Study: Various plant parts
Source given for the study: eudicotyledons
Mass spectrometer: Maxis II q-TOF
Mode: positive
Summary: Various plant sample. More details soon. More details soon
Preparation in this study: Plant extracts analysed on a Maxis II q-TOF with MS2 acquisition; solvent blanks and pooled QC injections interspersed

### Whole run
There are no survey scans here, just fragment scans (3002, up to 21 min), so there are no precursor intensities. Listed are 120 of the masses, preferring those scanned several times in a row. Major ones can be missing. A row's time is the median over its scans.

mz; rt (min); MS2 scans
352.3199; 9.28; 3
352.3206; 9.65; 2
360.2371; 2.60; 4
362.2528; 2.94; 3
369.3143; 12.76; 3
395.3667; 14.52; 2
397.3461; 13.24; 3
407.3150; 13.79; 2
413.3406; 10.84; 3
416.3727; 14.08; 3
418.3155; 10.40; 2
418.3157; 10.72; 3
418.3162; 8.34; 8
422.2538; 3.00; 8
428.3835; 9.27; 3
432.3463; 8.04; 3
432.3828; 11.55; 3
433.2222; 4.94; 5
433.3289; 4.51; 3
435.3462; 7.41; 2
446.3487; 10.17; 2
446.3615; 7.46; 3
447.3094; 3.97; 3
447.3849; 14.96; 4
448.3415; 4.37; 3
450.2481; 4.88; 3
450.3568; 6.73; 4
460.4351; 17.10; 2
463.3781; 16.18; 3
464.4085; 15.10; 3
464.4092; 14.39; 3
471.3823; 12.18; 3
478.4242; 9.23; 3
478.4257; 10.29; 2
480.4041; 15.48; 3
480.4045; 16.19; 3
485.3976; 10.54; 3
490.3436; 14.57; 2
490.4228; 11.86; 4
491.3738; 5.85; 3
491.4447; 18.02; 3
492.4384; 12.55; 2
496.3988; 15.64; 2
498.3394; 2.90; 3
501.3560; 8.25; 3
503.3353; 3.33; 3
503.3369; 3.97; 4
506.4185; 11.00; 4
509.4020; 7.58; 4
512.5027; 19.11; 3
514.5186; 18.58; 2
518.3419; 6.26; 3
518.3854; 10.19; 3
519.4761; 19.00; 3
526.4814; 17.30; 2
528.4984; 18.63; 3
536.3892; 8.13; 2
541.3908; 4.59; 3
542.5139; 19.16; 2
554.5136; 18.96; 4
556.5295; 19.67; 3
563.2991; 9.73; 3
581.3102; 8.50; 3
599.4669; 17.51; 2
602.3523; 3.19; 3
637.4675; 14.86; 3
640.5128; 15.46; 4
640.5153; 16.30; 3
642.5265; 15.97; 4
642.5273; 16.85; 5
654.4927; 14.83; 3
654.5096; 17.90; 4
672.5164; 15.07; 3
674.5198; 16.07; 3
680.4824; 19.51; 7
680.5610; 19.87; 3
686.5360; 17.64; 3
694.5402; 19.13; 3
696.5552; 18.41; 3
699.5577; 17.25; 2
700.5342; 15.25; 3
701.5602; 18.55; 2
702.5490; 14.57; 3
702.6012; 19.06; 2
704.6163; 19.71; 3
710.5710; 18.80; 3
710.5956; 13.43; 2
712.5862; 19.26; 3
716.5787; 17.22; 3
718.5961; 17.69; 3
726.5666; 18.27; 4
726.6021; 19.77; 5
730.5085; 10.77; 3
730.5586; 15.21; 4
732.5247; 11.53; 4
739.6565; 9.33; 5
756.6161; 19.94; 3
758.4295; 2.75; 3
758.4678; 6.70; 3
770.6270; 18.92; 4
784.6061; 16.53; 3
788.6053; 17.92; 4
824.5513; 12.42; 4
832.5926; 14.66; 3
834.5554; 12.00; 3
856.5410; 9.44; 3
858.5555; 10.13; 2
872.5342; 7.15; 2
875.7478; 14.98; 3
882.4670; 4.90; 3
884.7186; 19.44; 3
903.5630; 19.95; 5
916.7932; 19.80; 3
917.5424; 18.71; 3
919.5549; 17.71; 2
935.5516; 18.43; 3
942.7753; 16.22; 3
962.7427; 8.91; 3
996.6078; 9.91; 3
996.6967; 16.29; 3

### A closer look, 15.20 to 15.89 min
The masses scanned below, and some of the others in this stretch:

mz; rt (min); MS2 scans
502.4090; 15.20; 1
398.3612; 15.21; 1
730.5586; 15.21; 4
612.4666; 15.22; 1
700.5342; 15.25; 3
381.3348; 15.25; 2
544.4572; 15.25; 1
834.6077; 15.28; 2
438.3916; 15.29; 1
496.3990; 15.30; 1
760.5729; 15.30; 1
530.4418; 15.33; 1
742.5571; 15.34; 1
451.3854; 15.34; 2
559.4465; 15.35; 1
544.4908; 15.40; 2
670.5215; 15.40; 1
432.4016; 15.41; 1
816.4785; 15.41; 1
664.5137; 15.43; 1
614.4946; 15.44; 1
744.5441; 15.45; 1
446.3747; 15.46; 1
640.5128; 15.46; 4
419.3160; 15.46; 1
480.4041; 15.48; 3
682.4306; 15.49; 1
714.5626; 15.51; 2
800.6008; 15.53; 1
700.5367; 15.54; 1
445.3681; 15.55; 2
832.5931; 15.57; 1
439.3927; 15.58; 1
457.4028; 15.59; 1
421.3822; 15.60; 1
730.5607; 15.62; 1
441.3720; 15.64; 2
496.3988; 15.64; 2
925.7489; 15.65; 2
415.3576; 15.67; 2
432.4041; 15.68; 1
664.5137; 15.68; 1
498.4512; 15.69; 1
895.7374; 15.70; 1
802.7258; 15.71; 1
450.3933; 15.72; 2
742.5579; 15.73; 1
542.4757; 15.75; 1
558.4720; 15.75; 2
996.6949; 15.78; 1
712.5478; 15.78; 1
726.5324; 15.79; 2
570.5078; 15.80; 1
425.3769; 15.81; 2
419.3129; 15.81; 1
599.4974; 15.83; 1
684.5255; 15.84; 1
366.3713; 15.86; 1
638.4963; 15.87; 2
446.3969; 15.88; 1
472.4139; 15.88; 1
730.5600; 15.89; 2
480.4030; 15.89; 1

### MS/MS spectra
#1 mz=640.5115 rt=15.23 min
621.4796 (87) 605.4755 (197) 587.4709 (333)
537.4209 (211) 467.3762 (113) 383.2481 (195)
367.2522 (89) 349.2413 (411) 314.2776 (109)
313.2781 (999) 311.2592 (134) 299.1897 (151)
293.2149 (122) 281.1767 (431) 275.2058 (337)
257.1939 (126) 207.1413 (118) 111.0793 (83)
Ion formula C37H70NO7+; adduct and structure open. Estimated probability 0.97.
Annotated peaks: 111.0793 = C7H11O+ | 311.2592 = C19H35O3+ | 467.3762 = C28H51O5+ | 587.4709 = C37H63O5+ (loss of 2 H2O + NH3) | 605.4755 = C37H65O6+ (loss of H2O + NH3)

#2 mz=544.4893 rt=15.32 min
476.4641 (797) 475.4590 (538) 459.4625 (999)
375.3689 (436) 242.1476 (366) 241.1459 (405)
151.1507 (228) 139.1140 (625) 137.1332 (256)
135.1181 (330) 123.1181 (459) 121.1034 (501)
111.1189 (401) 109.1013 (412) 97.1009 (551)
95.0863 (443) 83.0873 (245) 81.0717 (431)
Small ions: 137.1332 C10H17+, 97.1009 C7H13+, 95.0863 C7H11+.

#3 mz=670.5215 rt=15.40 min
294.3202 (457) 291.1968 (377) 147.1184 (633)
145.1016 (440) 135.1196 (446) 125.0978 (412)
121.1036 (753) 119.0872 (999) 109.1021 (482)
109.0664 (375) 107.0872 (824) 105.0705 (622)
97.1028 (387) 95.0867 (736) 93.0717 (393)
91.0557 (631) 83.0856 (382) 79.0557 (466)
Small ions: 109.1021 C8H13+, 109.0664 C7H9O+, 107.0872 C8H11+, 97.1028 C7H13+, 95.0867 C7H11+, 83.0856 C6H11+, 79.0557 C6H7+.

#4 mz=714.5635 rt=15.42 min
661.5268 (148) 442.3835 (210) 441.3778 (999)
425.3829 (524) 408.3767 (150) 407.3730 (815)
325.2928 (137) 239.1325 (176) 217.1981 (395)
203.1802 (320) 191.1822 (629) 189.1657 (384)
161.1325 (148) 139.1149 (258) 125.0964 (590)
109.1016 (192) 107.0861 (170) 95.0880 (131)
Small ions: 109.1016 C8H13+, 107.0861 C8H11+.

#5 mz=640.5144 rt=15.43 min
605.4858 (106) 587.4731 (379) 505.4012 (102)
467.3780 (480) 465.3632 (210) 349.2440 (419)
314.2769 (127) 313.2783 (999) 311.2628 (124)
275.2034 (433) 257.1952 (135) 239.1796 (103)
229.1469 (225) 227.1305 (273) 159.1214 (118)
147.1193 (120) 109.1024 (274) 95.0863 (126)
Ion formula C37H70NO7+; adduct and structure open. Estimated probability 0.98.
Annotated peaks: 95.0863 = C7H11+ | 109.1024 = C8H13+ | 239.1796 = C18H23+

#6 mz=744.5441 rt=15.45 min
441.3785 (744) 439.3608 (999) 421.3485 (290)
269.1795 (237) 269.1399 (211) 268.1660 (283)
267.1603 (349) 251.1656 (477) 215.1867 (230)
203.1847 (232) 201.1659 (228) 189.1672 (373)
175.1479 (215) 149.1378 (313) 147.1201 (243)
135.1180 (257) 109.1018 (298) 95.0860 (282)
Ion formula probably C44H74NO8+. Estimated probability 0.56.
Annotated peaks: 95.0860 = C7H11+ | 109.1018 = C8H13+ | 251.1656 = C15H23O3+ | 267.1603 = C15H23O4+ | 269.1399 = C14H21O5+ | 439.3608 = C30H47O2+

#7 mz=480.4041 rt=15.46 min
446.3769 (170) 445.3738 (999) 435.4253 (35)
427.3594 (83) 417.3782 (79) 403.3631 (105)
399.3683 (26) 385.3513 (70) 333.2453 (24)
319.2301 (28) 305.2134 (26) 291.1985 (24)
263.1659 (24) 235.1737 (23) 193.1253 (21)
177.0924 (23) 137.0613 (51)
C29H54NO4+; most likely C29H50O4 as [M+NH4]+. No structure assigned.

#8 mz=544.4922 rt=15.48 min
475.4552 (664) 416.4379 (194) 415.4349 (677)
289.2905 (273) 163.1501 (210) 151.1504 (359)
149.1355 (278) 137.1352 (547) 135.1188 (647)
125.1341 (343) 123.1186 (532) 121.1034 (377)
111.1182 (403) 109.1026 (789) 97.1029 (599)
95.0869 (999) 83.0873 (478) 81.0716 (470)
Ion formula probably C32H66NO5+.

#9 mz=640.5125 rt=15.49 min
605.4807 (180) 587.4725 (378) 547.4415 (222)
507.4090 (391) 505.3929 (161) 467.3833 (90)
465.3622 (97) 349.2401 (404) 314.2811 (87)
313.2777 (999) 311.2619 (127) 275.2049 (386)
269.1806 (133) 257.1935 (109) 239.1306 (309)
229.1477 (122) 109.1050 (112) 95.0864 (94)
Ion formula C37H70NO7+; adduct and structure open. Estimated probability 0.97.
Annotated peaks: 95.0864 = C7H11+ | 507.4090 = C31H55O5+ | 605.4807 = C37H65O6+ (loss of H2O + NH3)

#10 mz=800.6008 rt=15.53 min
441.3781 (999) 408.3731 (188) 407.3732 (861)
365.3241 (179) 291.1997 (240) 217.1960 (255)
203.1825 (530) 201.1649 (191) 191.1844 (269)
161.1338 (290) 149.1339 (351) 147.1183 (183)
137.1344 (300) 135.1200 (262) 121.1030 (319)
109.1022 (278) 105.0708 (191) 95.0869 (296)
Ion formula probably C48H82NO8+. Estimated probability 0.80.
Annotated peaks: 95.0869 = C7H11+ | 105.0708 = C8H9+ | 109.1022 = C8H13+ | 201.1649 = C15H21+ | 217.1960 = C16H25+

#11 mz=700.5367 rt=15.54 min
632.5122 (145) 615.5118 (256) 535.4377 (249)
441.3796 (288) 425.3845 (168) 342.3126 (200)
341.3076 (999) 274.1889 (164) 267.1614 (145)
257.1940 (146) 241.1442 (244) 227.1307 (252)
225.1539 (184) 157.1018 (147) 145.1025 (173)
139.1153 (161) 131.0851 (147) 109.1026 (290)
Small ions: 109.1026 C8H13+.

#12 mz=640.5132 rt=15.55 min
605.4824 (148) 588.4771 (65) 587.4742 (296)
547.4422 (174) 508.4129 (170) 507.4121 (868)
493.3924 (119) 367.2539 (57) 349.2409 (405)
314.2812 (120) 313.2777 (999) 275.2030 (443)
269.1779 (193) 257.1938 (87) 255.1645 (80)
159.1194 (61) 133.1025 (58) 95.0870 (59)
Ion formula C37H70NO7+; adduct and structure open. Estimated probability 0.97.
Annotated peaks: 95.0870 = C7H11+ | 275.2030 = C18H27O2+ | 493.3924 = C30H53O5+ | 605.4824 = C37H65O6+ (loss of H2O + NH3)

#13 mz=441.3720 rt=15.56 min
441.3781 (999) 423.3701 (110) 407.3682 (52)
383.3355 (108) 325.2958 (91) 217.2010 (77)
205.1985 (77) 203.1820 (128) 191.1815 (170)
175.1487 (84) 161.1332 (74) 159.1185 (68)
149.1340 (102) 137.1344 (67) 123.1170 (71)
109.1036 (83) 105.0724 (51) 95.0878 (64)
Not annotated.

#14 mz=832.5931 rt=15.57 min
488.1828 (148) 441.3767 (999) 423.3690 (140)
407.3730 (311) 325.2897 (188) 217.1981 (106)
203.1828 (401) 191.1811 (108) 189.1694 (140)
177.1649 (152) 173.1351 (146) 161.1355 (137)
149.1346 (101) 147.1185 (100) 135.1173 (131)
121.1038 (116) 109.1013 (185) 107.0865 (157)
Small ions: 107.0865 C8H11+.

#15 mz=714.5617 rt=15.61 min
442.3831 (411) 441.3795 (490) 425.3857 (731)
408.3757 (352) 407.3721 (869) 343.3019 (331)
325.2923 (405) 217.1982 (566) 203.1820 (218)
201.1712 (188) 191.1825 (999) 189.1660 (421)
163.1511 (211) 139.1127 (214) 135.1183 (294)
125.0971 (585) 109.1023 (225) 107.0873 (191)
Small ions: 109.1023 C8H13+.

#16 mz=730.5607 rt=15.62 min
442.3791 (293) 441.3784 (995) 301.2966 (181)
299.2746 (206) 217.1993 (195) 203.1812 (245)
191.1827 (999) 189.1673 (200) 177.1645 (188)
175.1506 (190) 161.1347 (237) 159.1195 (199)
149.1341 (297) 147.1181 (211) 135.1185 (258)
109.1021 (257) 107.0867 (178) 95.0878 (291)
Small ions: 109.1021 C8H13+, 107.0867 C8H11+.

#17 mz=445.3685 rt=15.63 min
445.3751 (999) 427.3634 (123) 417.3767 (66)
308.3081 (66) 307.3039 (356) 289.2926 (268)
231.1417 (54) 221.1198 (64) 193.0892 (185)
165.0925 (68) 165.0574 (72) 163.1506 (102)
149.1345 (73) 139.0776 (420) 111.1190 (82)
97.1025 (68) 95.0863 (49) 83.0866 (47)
Neutral losses: CO to 417.3767. Small ions: 97.1025 C7H13+, 95.0863 C7H11+, 83.0866 C6H11+.

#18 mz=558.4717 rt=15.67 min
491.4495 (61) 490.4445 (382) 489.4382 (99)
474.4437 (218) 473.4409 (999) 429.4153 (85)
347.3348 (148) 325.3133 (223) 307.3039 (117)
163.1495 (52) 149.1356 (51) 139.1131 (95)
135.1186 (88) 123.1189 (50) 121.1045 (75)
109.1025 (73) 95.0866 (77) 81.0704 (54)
Ranked ion formulas (unconfirmed): C32H64NO6+, score 0.59. If right, neutral C32H60O6, [M+NH4]+. Assuming C32H64NO6+: fragments: 490.4445 C28H60NO5+, 325.3133 C21H41O2+, 139.1131 C9H15O+, 109.1025 C8H13+, 95.0866 C7H11+, 81.0704 C6H9+.

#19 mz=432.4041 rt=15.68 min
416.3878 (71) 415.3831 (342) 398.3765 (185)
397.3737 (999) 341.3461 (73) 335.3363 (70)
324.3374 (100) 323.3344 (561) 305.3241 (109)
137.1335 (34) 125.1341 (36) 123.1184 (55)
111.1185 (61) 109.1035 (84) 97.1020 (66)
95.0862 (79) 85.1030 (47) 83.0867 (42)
Ion formula C25H54NO4+; adduct and structure open. This scan alone may not settle the call. Some main peaks are unassigned, so the spectrum may be mixed.

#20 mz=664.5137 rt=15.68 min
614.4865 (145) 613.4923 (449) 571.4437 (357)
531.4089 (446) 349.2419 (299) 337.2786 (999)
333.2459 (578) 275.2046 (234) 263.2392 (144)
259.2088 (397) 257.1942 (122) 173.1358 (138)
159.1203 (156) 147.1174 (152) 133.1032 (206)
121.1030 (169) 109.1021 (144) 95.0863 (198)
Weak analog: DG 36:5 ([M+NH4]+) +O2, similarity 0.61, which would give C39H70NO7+. Small ions: 109.1021 C8H13+, 95.0863 C7H11+.

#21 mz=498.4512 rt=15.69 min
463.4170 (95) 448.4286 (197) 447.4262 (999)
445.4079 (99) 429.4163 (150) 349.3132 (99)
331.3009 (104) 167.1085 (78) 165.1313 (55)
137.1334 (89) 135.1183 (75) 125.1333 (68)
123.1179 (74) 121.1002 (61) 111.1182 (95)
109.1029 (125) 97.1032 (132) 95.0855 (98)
Ion formula probably C30H60NO4+.

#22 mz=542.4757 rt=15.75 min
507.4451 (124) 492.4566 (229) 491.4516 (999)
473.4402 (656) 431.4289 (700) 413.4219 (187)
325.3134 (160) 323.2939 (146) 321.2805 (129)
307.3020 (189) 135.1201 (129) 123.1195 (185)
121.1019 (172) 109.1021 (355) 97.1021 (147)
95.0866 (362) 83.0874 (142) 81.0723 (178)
Small ions: 109.1021 C8H13+, 97.1021 C7H13+, 95.0866 C7H11+.

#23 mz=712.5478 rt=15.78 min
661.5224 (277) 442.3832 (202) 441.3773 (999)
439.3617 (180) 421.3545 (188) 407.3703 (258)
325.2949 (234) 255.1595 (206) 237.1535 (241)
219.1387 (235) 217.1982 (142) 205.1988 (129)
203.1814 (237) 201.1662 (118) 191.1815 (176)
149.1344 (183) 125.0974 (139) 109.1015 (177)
Ion formula probably C44H74NO6+. Estimated probability 0.80.
Annotated peaks: 109.1015 = C8H13+ | 125.0974 = C8H13O+ | 203.1814 = C15H23+ | 219.1387 = C14H19O2+ | 255.1595 = C14H23O4+ | 407.3703 = C30H47+

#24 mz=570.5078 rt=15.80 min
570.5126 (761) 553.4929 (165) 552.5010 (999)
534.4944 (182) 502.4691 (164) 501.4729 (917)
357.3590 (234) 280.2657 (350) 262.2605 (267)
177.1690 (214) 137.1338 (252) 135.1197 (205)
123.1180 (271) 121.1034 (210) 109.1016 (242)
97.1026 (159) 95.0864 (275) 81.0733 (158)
Ion formula probably C34H68NO5+. Estimated probability 0.78.
Annotated peaks: 95.0864 = C7H11+ | 97.1026 = C7H13+ | 109.1016 = C8H13+ | 137.1338 = C10H17+ | 280.2657 = C18H34NO+ | 552.5010 = C34H66NO4+ (loss of H2O) | 570.5126 = C34H68NO5+ (precursor)

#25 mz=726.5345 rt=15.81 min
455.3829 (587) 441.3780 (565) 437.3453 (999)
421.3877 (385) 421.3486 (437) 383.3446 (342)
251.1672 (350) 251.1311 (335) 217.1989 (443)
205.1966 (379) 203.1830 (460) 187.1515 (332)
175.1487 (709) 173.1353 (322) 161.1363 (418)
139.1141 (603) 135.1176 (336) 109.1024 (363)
Ion formula probably C44H72NO7+. This scan alone may not settle the call. Estimated probability 0.71.
Annotated peaks: 109.1024 = C8H13+ | 205.1966 = C15H25+ | 455.3829 = C31H51O2+

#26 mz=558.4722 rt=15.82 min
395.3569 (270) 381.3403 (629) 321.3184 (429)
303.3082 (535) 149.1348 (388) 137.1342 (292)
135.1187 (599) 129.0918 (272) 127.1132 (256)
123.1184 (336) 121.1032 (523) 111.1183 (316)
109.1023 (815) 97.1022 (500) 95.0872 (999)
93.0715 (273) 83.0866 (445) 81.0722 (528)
Ion formula probably C32H64NO6+. Estimated probability 0.51.
Annotated peaks: 83.0866 = C6H11+ | 93.0715 = C7H9+ | 95.0872 = C7H11+ | 97.1022 = C7H13+ | 109.1023 = C8H13+ | 111.1183 = C8H15+ | 127.1132 = C8H15O+ | 129.0918 = C7H13O2+

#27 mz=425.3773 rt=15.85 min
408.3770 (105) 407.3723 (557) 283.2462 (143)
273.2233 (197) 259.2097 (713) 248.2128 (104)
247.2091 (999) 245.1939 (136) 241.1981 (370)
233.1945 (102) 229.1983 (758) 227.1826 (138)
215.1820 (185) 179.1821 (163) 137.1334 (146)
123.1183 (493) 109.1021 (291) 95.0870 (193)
Small ions: 137.1334 C10H17+, 109.1021 C8H13+, 95.0870 C7H11+.

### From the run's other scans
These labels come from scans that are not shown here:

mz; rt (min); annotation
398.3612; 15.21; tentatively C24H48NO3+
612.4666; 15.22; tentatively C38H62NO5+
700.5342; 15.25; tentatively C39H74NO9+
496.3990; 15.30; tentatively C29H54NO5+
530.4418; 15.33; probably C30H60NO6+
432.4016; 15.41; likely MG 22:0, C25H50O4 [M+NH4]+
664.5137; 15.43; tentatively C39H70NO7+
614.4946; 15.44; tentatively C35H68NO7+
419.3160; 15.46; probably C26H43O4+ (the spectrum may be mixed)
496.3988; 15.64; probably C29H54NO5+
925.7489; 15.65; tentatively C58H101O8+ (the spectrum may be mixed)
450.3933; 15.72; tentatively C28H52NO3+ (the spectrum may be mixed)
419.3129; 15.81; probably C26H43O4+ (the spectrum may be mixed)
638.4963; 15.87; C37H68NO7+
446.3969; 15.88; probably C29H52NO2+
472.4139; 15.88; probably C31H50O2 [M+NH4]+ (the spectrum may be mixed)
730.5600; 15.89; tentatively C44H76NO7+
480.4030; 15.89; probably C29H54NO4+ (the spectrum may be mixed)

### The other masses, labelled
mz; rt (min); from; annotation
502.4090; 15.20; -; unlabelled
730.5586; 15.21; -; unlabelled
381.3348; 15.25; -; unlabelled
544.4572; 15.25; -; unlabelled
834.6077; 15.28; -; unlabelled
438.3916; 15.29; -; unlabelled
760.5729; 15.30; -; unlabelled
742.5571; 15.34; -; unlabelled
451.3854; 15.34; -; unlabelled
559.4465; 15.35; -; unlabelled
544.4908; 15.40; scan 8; tentatively C32H66NO5+
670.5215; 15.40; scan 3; unlabelled
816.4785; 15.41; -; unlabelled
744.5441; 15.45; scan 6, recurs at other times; tentatively C44H74NO8+ (perhaps background, or a peak's tail)
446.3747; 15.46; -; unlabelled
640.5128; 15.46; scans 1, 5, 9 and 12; C37H70NO7+
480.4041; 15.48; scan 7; probably C29H50O4 [M+NH4]+
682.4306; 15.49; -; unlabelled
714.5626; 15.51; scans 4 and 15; unlabelled
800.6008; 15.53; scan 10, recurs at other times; tentatively C48H82NO8+ (perhaps background, or a peak's tail)
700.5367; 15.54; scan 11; unlabelled
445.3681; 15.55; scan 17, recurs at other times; unlabelled (perhaps background, or a peak's tail)
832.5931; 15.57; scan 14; unlabelled
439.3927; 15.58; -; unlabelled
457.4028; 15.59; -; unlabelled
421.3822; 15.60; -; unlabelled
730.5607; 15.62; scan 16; unlabelled
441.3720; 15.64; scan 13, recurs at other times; unlabelled (perhaps background, or a peak's tail)
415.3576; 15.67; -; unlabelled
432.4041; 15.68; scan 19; probably C25H54NO4+ (the spectrum may be mixed)
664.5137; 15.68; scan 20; unlabelled
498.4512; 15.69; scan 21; tentatively C30H60NO4+
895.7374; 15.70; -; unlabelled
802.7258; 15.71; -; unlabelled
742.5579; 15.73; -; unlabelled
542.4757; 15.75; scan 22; unlabelled
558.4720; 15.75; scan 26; tentatively C32H64NO6+
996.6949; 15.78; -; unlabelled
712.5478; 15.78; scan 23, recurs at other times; tentatively C44H74NO6+ (perhaps background, or a peak's tail)
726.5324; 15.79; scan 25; tentatively C44H72NO7+
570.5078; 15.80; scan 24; tentatively C34H68NO5+
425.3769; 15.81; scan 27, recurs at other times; unlabelled (perhaps background, or a peak's tail)
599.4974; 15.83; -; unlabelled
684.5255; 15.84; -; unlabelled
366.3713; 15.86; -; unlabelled